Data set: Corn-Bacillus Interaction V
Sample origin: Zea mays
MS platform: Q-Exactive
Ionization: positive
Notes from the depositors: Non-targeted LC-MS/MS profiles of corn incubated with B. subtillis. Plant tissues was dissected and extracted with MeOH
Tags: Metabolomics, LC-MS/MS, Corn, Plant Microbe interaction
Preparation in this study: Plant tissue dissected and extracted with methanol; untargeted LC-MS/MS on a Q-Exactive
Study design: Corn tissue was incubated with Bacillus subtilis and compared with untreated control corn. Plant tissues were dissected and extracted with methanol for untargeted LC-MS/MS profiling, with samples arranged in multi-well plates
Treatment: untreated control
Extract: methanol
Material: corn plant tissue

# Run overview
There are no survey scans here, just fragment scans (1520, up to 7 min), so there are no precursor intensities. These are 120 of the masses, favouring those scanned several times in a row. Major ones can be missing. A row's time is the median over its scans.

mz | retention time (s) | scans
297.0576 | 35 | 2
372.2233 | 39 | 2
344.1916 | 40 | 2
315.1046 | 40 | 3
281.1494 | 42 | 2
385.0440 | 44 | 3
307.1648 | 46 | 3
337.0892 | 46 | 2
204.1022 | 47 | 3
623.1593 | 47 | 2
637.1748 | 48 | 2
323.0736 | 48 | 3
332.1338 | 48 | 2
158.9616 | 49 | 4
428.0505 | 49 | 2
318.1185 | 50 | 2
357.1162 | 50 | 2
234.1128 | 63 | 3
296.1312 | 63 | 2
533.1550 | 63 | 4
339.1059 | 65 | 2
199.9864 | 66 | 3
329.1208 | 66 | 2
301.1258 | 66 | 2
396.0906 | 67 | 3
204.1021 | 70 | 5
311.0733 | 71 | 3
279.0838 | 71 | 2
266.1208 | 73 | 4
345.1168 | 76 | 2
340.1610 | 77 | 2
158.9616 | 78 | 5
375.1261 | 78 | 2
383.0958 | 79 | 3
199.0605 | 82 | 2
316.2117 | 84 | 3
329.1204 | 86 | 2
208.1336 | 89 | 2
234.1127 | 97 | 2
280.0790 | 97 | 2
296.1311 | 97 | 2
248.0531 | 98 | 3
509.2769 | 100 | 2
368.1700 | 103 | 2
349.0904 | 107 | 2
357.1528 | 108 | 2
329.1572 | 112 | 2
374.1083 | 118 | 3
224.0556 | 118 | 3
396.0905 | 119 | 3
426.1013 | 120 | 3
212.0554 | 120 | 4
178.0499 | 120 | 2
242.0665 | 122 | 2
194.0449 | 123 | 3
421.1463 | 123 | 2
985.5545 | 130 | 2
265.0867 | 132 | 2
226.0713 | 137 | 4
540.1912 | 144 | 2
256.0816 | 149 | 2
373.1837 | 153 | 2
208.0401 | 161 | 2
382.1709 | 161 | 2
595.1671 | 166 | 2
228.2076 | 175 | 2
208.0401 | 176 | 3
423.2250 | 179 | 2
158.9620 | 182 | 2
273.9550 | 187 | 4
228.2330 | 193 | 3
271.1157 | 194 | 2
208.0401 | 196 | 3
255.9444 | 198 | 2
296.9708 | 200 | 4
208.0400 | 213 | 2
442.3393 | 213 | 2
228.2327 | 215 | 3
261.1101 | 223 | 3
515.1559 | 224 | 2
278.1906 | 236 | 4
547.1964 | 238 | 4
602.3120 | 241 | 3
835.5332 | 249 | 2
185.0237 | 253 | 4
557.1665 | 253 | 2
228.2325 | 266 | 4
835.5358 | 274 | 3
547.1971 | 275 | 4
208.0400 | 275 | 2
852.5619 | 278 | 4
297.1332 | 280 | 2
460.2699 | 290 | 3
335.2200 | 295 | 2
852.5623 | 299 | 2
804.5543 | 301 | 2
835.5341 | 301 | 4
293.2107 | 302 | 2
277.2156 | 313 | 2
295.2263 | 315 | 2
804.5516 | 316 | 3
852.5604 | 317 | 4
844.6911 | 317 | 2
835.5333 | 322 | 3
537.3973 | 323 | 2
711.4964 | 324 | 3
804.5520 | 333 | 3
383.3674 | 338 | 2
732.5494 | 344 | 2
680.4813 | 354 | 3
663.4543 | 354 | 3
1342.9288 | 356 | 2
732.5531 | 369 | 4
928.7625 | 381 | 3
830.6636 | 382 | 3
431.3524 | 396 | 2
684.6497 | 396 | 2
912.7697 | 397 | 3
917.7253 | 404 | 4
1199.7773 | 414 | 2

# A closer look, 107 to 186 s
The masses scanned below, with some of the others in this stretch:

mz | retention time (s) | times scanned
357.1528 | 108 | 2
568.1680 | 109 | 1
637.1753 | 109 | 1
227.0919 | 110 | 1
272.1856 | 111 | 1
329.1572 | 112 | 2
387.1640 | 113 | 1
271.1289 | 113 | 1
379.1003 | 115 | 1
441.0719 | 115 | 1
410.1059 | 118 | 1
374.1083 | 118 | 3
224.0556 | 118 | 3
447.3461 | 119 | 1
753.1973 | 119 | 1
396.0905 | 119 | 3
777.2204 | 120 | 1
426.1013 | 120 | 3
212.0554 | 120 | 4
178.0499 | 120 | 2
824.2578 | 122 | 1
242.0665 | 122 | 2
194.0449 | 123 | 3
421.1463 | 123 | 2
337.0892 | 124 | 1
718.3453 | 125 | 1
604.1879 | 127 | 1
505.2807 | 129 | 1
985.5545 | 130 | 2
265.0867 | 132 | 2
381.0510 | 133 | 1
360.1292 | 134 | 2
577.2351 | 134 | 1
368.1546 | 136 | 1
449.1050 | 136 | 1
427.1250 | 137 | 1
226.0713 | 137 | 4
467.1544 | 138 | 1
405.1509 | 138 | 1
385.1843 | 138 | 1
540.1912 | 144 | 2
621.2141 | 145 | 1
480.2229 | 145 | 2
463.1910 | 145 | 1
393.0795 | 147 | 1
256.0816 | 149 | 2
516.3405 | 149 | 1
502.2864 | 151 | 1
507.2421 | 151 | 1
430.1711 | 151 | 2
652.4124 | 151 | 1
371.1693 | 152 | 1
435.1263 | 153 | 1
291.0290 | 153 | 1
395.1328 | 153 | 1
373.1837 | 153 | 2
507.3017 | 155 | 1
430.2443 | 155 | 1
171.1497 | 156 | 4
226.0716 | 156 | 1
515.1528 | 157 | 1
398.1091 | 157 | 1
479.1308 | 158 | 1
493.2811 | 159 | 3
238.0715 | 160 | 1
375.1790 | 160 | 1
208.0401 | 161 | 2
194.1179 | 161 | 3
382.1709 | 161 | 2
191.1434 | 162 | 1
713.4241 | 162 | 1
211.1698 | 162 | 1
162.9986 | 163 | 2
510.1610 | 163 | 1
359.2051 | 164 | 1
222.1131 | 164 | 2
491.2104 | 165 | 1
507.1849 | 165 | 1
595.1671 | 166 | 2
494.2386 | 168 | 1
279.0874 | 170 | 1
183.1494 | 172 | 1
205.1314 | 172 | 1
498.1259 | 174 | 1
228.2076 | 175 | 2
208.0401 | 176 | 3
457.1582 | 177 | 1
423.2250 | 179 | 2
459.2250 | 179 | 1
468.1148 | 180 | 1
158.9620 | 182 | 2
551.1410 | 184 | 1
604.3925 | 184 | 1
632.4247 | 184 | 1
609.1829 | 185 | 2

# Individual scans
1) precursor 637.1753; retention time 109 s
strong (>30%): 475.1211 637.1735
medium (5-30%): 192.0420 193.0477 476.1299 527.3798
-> C27H34NaO16+; most likely C27H34O16 as [M+Na]+. No structure assigned.
Peak assignments: 637.1735: C27H34NaO16+ precursor; 475.1211: C21H24NaO11+; 192.0420: C10H8O4+•

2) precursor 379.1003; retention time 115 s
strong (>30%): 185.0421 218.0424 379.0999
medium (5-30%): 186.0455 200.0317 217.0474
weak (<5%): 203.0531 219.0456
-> C16H20NaO9+; most likely C16H20O9 as [M+Na]+. No structure assigned.
Peak assignments: 379.0999: C16H20NaO9+ precursor; 218.0424: C8H10O7+•; 217.0474: C10H10NaO4+; 185.0421: C6H10NaO5+
Structure candidates for C16H20O9 [M+Na]+, most likely first: Feruloyl Hexoside, COc1cc(C=CC(=O)OC2OC(CO)C(O)C(O)C2O)ccc1O, p=12%; COc1ccc(C=CC(=O)OC2OC(CO)C(O)C(O)C2O)cc1O, p=3%; none of these, p=85%

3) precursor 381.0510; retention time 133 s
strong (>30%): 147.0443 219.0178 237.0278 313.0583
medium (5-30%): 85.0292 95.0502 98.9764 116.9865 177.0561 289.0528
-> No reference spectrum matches. Formula: undetermined. By mass alone: 85.0292 C4H5O2+.

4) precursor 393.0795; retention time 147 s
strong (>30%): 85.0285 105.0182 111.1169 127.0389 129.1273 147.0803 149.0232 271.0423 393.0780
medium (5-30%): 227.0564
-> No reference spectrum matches. Formula: undetermined. By mass alone: 129.1273 C8H17O+, 127.0389 C6H7O3+, 111.1169 C8H15+, 105.0182 C3H5O4+, 85.0285 C4H5O2+.

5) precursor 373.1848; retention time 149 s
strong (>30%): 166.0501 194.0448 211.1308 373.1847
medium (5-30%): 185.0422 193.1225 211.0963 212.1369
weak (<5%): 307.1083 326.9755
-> Tentative composition C16H30NaO8+.

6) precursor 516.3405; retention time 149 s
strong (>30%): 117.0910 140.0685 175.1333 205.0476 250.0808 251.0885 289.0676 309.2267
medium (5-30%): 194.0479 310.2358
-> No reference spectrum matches. Formula: undetermined. By mass alone: 117.0910 C6H13O2+.

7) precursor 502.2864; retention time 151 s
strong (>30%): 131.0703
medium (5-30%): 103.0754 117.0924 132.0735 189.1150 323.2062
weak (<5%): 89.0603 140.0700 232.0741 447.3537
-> C21H44NO12+; most likely C21H40O12 as [M+NH4]+. No structure assigned.
Peak assignments: 323.2062: C15H31O7+; 131.0703: C6H11O3+; 103.0754: C5H11O2+

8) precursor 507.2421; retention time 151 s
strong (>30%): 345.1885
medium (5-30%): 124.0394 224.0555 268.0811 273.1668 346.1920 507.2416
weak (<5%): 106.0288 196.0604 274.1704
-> Appears at about the same time as scan 7, and the two masses fit one molecule, C21H40O12, as [M+NH4]+ there and [M+Na]+ here. So this ion is probably C21H40NaO12+.
Peak assignments: 507.2416: C21H40NaO12+ precursor; 345.1885: C15H30NaO7+; 273.1668: C12H26NaO5+

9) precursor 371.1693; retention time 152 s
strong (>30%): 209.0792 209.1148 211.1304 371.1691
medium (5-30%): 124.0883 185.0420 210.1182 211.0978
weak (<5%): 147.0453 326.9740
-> Tentative composition C17H24N4NaO4+. Another ion of the same compound would help confirm this.
Peak assignments: 371.1691: C17H24N4NaO4+ precursor; 211.1304: C10H20NaO3+; 211.0978: C12H11N4+; 209.1148: C10H18NaO3+

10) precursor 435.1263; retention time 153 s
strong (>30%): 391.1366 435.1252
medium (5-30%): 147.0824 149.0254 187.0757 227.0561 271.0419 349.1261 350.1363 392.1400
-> C19H24NaO10+; most likely C19H24O10 as [M+Na]+. No structure assigned.
Peak assignments: 435.1252: C19H24NaO10+ precursor; 391.1366: C18H24NaO8+ loss of CO2; 350.1363: C18H22O7+•; 349.1261: C16H22NaO7+ loss of C3H2O3; 271.0419: C9H12NaO8+; 227.0561: C10H11O6+; 187.0757: C12H11O2+
Structure candidates for C19H24O10 [M+Na]+, most likely first: C=CCc1ccc(OC2OC(COC(=O)CC(=O)O)C(O)C(O)C2O)c(OC)c1, p=14%; none of these, p=86%

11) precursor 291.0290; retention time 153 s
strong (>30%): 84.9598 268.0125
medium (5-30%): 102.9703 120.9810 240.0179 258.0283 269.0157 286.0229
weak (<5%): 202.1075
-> Probably not a sample metabolite as such: calcium adduct ion, CaC11H11N2O5+.

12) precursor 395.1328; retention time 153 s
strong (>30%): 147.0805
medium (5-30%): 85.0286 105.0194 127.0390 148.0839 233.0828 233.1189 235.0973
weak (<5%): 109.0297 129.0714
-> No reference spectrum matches. Formula: undetermined. By mass alone: 127.0390 C6H7O3+, 85.0286 C4H5O2+.

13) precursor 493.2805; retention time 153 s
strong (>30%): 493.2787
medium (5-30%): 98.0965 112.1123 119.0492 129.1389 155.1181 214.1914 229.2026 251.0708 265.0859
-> [M+H]+ of C28H36N4O4; a weak lead is O=C1C2c3cc(ccc3OC2c2ccc(O)cc2)C2CC(O)=NCCCN1CCCCNCCCN2 or something close to it.
Peak assignments: 493.2787: C28H37N4O4+ precursor; 265.0859: C17H13O3+; 251.0708: C16H11O3+; 229.2026: C11H25N4O+; 214.1914: C11H24N3O+; 155.1181: C8H15N2O+; 129.1389: C7H17N2+; 119.0492: C8H7O+; 112.1123: C7H14N+; 98.0965: C6H12N+
Structure candidates for C28H36N4O4 [M+H]+, most likely first: O=C1C2c3cc(ccc3OC2c2ccc(O)cc2)C2CC(O)=NCCCN1CCCCNCCCN2, p=35%; O=C1CC2NCCCNCCCCN(CCCN1)C(=O)C=Cc1ccc(O)c(c1)Oc1ccc2cc1, p=12%; O=C1CC2NCCCNCCCCN(CCCN1)C(=O)C1c3c(cccc32)OC1c1ccc(O)cc1, p=11%; O=C1CC2NCCCCNCCCN(CCCN1)C(=O)C1c3cc2ccc3OC1c1ccc(O)cc1, p=6%; none of these, p=36%

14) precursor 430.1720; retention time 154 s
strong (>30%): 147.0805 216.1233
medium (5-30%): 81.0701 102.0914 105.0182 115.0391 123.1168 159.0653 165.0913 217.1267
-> Appears at about the same time as scan 10, and together they fit one molecule, C19H24O10, as [M+Na]+ there and [M+NH4]+ here. The ion is then C19H28NO10+.
Peak assignments: 216.1233: C10H18NO4+; 165.0913: C10H13O2+; 159.0653: C7H11O4+; 147.0805: C10H11O+; 123.1168: C9H15+; 115.0391: C5H7O3+; 105.0182: C3H5O4+; 81.0701: C6H9+

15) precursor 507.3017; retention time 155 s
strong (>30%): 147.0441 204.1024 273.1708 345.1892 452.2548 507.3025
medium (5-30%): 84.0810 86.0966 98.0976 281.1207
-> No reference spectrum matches. Formula: undetermined. By mass alone: 86.0966 C5H12N+, 84.0810 C5H10N+.

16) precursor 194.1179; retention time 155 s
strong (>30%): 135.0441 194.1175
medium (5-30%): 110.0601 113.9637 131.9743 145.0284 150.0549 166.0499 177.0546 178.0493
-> C11H16NO2+; most likely C11H15NO2 as [M+H]+. No structure assigned.

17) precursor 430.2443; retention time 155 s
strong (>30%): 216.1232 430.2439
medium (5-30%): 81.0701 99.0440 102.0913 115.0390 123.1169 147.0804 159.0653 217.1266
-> [M+H]+ of C21H35NO8, probably COC(=O)CCC(=O)OCCN1C(C)(C)CC(OC(=O)CCC(=O)OC)CC1(C)C. Likely class: Carboxylic acids and derivatives.
Peak assignments: 430.2439: C21H36NO8+ precursor; 216.1232: C10H18NO4+; 159.0653: C7H11O4+ (piece *CCOC(=O)CCC(=O)OC); 147.0804: C10H11O+; 123.1169: C9H15+; 115.0390: C5H7O3+ (piece *C(=O)CCC(=O)OC); 102.0913: C5H12NO+; 99.0440: C5H7O2+; 81.0701: C6H9+
Structure candidates for C21H35NO8 [M+H]+, most likely first: COC(=O)CCC(=O)OCCN1C(C)(C)CC(OC(=O)CCC(=O)OC)CC1(C)C, p=78%; none of these, p=22%

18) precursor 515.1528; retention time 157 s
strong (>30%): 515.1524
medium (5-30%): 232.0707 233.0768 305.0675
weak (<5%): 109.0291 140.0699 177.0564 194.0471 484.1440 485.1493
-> C24H28NaO11+; most likely C24H28O11 as [M+Na]+. No structure assigned.

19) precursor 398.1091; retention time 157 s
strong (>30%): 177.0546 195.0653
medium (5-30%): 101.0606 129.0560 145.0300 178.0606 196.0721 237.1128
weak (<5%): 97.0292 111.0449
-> Tentative composition C17H20NO10+. Another ion of the same compound would help confirm this.
Peak assignments: 237.1128: C13H17O4+; 195.0653: C10H11O4+; 177.0546: C10H9O3+; 111.0449: C6H7O2+; 101.0606: C5H9O2+; 97.0292: C5H5O2+

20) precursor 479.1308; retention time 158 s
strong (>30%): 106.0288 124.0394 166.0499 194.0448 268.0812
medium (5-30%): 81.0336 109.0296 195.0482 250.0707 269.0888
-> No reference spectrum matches. Formula: undetermined. By mass alone: 124.0394 C6H6NO2+, 81.0336 C5H5O+.

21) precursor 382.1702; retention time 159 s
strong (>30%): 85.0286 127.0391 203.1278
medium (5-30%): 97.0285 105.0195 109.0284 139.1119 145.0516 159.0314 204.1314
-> Composition C15H28NO10+; not identified further.
Peak assignments: 203.1278: C10H19O4+; 159.0314: C9H5NO2+•; 139.1119: C9H15O+; 127.0391: C6H7O3+; 109.0284: C6H5O2+; 97.0285: C5H5O2+; 85.0286: C4H5O2+

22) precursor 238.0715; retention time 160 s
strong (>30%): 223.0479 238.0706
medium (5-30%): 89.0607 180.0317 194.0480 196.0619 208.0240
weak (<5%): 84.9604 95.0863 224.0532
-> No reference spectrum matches. Tentative formulas, best first: C11H12NO5+ 0.78. Top candidate: [M+H]+ of C11H11NO5. Losses from the precursor: C2H2O to 196.0619. By mass alone: 95.0863 C7H11+.

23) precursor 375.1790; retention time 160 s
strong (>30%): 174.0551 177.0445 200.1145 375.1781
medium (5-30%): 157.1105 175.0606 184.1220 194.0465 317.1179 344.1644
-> Tentative composition C17H23N6O4+.
Peak assignments: 375.1781: C17H23N6O4+ precursor; 200.1145: C7H14N5O2+; 174.0551: C10H8NO2+

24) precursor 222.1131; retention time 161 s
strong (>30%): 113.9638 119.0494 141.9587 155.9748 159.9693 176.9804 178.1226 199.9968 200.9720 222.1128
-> Composition C12H16NO3+; not identified further. This scan alone may not settle the call. Some main peaks are unassigned, so the spectrum may be mixed.

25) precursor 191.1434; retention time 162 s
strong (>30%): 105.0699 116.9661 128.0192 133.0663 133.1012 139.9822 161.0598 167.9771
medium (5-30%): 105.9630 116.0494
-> Tentative composition C13H19O+. This scan alone may not settle the call. Some main peaks are unassigned, so the spectrum may be mixed.

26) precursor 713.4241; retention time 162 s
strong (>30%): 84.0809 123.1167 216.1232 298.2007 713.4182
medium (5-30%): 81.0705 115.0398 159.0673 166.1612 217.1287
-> Tentative composition C36H61N2O12+.
Peak assignments: 713.4182: C36H61N2O12+ precursor; 298.2007: C16H28NO4+; 216.1232: C10H18NO4+; 159.0673: C10H9NO+•; 123.1167: C9H15+; 115.0398: C5H7O3+; 84.0809: C5H10N+; 81.0705: C6H9+

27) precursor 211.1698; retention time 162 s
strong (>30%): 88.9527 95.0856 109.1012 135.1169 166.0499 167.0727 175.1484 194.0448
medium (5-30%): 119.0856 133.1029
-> C13H23O2+; most likely C13H22O2 as [M+H]+. No structure assigned.

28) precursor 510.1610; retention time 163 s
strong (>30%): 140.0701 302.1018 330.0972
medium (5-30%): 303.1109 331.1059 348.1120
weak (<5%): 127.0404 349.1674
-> Tentative composition C23H28NO12+.
Peak assignments: 330.0972: C17H16NO6+; 303.1109: C16H17NO5+•; 302.1018: C16H16NO5+; 140.0701: C7H10NO2+

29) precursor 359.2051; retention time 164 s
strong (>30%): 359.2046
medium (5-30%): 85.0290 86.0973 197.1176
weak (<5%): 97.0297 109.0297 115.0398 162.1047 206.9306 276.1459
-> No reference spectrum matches. Formula: undetermined. By mass alone: 115.0398 C5H7O3+, 85.0290 C4H5O2+.

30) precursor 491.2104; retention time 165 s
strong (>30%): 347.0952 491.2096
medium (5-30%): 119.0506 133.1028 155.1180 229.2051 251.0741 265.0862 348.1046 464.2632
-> [M+Na]+ of C20H36O12; a weak lead is Nonioside C, CCCCCCCC(=O)OC1OC(COC2OC(CO)C(O)C(O)C2O)C(O)C(O)C1O or something close to it. Likely class: Fatty Acyls.
Peak assignments: 491.2096: C20H36NaO12+ precursor; 347.0952: C12H20NaO10+; 265.0862: C17H13O3+; 251.0741: C7H16NaO8+

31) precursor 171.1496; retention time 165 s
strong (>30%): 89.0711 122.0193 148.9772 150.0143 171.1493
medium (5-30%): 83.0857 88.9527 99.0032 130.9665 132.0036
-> Tentative composition C9H19N2O+. The call may need more than this one scan. Some main peaks are unassigned, so the spectrum may be mixed.

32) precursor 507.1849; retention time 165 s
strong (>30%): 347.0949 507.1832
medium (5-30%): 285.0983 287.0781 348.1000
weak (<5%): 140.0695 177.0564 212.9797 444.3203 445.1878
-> Elutes with scan 30, and the two masses fit one molecule, C20H36O12, as [M+Na]+ there and [M+K]+ here. So this ion is probably C20H36KO12+.

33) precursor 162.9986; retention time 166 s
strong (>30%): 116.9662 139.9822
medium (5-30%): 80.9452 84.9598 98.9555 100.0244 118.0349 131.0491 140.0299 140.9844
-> Likely inorganic or metal-containing ion.

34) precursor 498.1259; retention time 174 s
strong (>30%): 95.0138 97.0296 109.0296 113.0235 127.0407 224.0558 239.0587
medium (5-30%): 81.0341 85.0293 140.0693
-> Tentative composition C21H24NO13+.
Peak assignments: 239.0587: C14H9NO3+•; 224.0558: C10H10NO5+; 113.0235: C5H5O3+; 95.0138: C5H3O2+; 85.0293: C4H5O2+; 81.0341: C5H5O+

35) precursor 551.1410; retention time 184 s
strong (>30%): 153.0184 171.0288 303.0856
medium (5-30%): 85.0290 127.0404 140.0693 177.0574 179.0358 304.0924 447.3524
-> C25H27O14+; most likely C25H26O14 as [M+H]+. No structure assigned. Likely class: Flavonoids.
Peak assignments: 303.0856: C16H15O6+; 171.0288: C7H7O5+; 153.0184: C7H5O4+; 85.0290: C4H5O2+
Structure candidates for C25H26O14 [M+H]+, most likely first: COc1ccc(C2CC(=O)c3c(O)cc(OC4OC(COC(=O)CC(=O)O)C(O)C(O)C4O)cc3O2)cc1O (in silico), p=19%; none of these, p=81%

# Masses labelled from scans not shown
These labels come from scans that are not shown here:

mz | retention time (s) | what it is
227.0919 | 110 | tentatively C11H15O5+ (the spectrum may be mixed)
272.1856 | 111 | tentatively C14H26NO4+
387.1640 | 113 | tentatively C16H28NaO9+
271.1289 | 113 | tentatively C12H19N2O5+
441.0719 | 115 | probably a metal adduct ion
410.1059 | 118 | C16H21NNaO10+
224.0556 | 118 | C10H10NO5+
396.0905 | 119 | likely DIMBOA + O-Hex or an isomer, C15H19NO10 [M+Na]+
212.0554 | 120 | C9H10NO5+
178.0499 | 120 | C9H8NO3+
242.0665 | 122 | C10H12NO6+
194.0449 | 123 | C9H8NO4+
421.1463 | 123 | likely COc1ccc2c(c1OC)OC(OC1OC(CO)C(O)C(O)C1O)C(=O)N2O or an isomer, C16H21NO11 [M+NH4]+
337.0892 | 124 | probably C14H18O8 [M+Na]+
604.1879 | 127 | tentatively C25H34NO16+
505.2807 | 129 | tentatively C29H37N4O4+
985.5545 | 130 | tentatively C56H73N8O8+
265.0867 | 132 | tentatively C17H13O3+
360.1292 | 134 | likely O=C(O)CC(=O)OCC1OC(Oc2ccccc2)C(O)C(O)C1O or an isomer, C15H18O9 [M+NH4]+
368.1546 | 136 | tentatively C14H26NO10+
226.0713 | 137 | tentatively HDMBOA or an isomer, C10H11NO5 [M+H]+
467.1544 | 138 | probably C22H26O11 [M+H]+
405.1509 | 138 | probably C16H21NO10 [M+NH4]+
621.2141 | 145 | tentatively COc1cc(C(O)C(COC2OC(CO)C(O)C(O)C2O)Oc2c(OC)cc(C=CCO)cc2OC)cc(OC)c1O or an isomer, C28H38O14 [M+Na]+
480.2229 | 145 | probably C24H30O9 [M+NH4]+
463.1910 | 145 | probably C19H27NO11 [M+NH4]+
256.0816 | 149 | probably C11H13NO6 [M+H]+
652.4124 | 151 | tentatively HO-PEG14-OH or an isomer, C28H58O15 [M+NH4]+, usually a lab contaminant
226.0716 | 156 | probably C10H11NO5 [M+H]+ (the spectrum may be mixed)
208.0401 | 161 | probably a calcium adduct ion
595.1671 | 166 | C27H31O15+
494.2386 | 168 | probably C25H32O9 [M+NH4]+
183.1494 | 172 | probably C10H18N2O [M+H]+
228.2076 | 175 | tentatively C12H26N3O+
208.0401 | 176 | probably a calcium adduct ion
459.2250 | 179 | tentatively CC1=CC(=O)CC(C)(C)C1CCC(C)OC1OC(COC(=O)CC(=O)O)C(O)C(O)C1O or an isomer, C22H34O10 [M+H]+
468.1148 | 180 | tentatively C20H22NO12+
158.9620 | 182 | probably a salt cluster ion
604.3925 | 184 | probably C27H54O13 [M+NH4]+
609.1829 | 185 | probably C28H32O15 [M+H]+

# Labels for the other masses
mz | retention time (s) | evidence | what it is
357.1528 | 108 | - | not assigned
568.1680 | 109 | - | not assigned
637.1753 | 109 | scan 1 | probably C27H34O16 [M+Na]+
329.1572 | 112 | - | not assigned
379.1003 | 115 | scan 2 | probably C16H20O9 [M+Na]+
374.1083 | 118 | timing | probably [M+H]+ of the molecule that gives 396.0905 (likely DIMBOA + O-Hex or an isomer)
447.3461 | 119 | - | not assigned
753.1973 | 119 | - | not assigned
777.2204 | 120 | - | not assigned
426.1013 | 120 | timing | probably [M+Na]+ of the molecule that gives 421.1463 (C16H21NO11)
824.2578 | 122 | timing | probably [2M+NH4]+ of the molecule that gives 421.1463 (C16H21NO11)
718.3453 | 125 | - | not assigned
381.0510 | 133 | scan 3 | not assigned
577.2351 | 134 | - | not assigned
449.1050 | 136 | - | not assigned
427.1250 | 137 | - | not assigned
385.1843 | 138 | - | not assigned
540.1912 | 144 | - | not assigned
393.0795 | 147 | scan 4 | not assigned
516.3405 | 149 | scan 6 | not assigned
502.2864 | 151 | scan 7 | probably C21H40O12 [M+NH4]+
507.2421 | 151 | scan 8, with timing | probably [M+Na]+ of the molecule that gives 502.2864 (C21H40O12)
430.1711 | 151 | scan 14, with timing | probably [M+NH4]+ of the molecule that gives 435.1263 (C19H24O10)
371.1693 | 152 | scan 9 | tentatively C17H24N4NaO4+
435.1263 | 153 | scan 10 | probably C19H24O10 [M+Na]+
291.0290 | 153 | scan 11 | probably a calcium adduct ion
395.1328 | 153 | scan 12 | not assigned
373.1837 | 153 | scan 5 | tentatively C16H30NaO8+
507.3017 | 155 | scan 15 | not assigned
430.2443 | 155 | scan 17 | likely COC(=O)CCC(=O)OCCN1C(C)(C)CC(OC(=O)CCC(=O)OC)CC1(C)C, C21H35NO8 [M+H]+, usually a lab contaminant
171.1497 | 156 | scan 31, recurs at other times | tentatively C9H19N2O+ (the spectrum may be mixed) (perhaps background, or a peak's tail)
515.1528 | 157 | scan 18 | probably C24H28O11 [M+Na]+
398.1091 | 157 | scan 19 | tentatively C17H20NO10+
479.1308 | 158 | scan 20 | not assigned
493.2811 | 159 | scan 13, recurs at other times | tentatively O=C1C2c3cc(ccc3OC2c2ccc(O)cc2)C2CC(O)=NCCCN1CCCCNCCCN2 or an isomer, C28H36N4O4 [M+H]+ (perhaps background, or a peak's tail)
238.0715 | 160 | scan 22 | not assigned
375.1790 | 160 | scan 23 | tentatively C17H23N6O4+
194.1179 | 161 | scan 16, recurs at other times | probably C11H15NO2 [M+H]+ (perhaps background, or a peak's tail)
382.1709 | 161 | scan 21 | C15H28NO10+
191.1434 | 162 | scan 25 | tentatively C13H19O+ (the spectrum may be mixed)
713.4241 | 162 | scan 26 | tentatively C36H61N2O12+
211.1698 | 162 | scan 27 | probably C13H22O2 [M+H]+
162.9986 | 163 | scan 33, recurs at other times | probably an inorganic or metal-containing ion (perhaps background, or a peak's tail)
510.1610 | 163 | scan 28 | tentatively C23H28NO12+
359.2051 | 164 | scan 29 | not assigned
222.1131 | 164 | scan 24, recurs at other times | probably C12H16NO3+ (the spectrum may be mixed) (perhaps background, or a peak's tail)
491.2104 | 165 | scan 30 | tentatively Nonioside C or an isomer, C20H36O12 [M+Na]+
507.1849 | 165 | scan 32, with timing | probably [M+K]+ of the molecule that gives 491.2104 (tentatively Nonioside C or an isomer)
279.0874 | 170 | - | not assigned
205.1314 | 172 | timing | probably [M+Na]+ of the molecule that gives 183.1494 (C10H18N2O)
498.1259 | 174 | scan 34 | tentatively C21H24NO13+
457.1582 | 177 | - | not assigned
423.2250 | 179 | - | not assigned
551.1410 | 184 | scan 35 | probably C25H26O14 [M+H]+
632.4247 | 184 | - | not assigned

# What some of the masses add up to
- At 119 s, 2 masses probably come from one molecule, likely DIMBOA + O-Hex or an isomer (C15H19NO10): 396.0905 [M+Na]+ and 374.1083 [M+H]+.
- At 123 s, 3 masses probably come from one molecule, likely COc1ccc2c(c1OC)OC(OC1OC(CO)C(O)C(O)C1O)C(=O)N2O or an isomer (C16H21NO11): 421.1463 [M+NH4]+, 426.1013 [M+Na]+ and 824.2578 [2M+NH4]+.
- At 151 s, 2 masses probably come from one molecule, C21H40O12: 502.2864 [M+NH4]+ and 507.2421 [M+Na]+.
- At 153 s, 2 masses probably come from one molecule, C19H24O10: 435.1263 [M+Na]+ and 430.1711 [M+NH4]+.
- At 165 s, 2 masses probably come from one molecule, tentatively Nonioside C or an isomer (C20H36O12): 491.2104 [M+Na]+ and 507.1849 [M+K]+.
- At 172 s, 2 masses probably come from one molecule, C10H18N2O: 183.1494 [M+H]+ and 205.1314 [M+Na]+.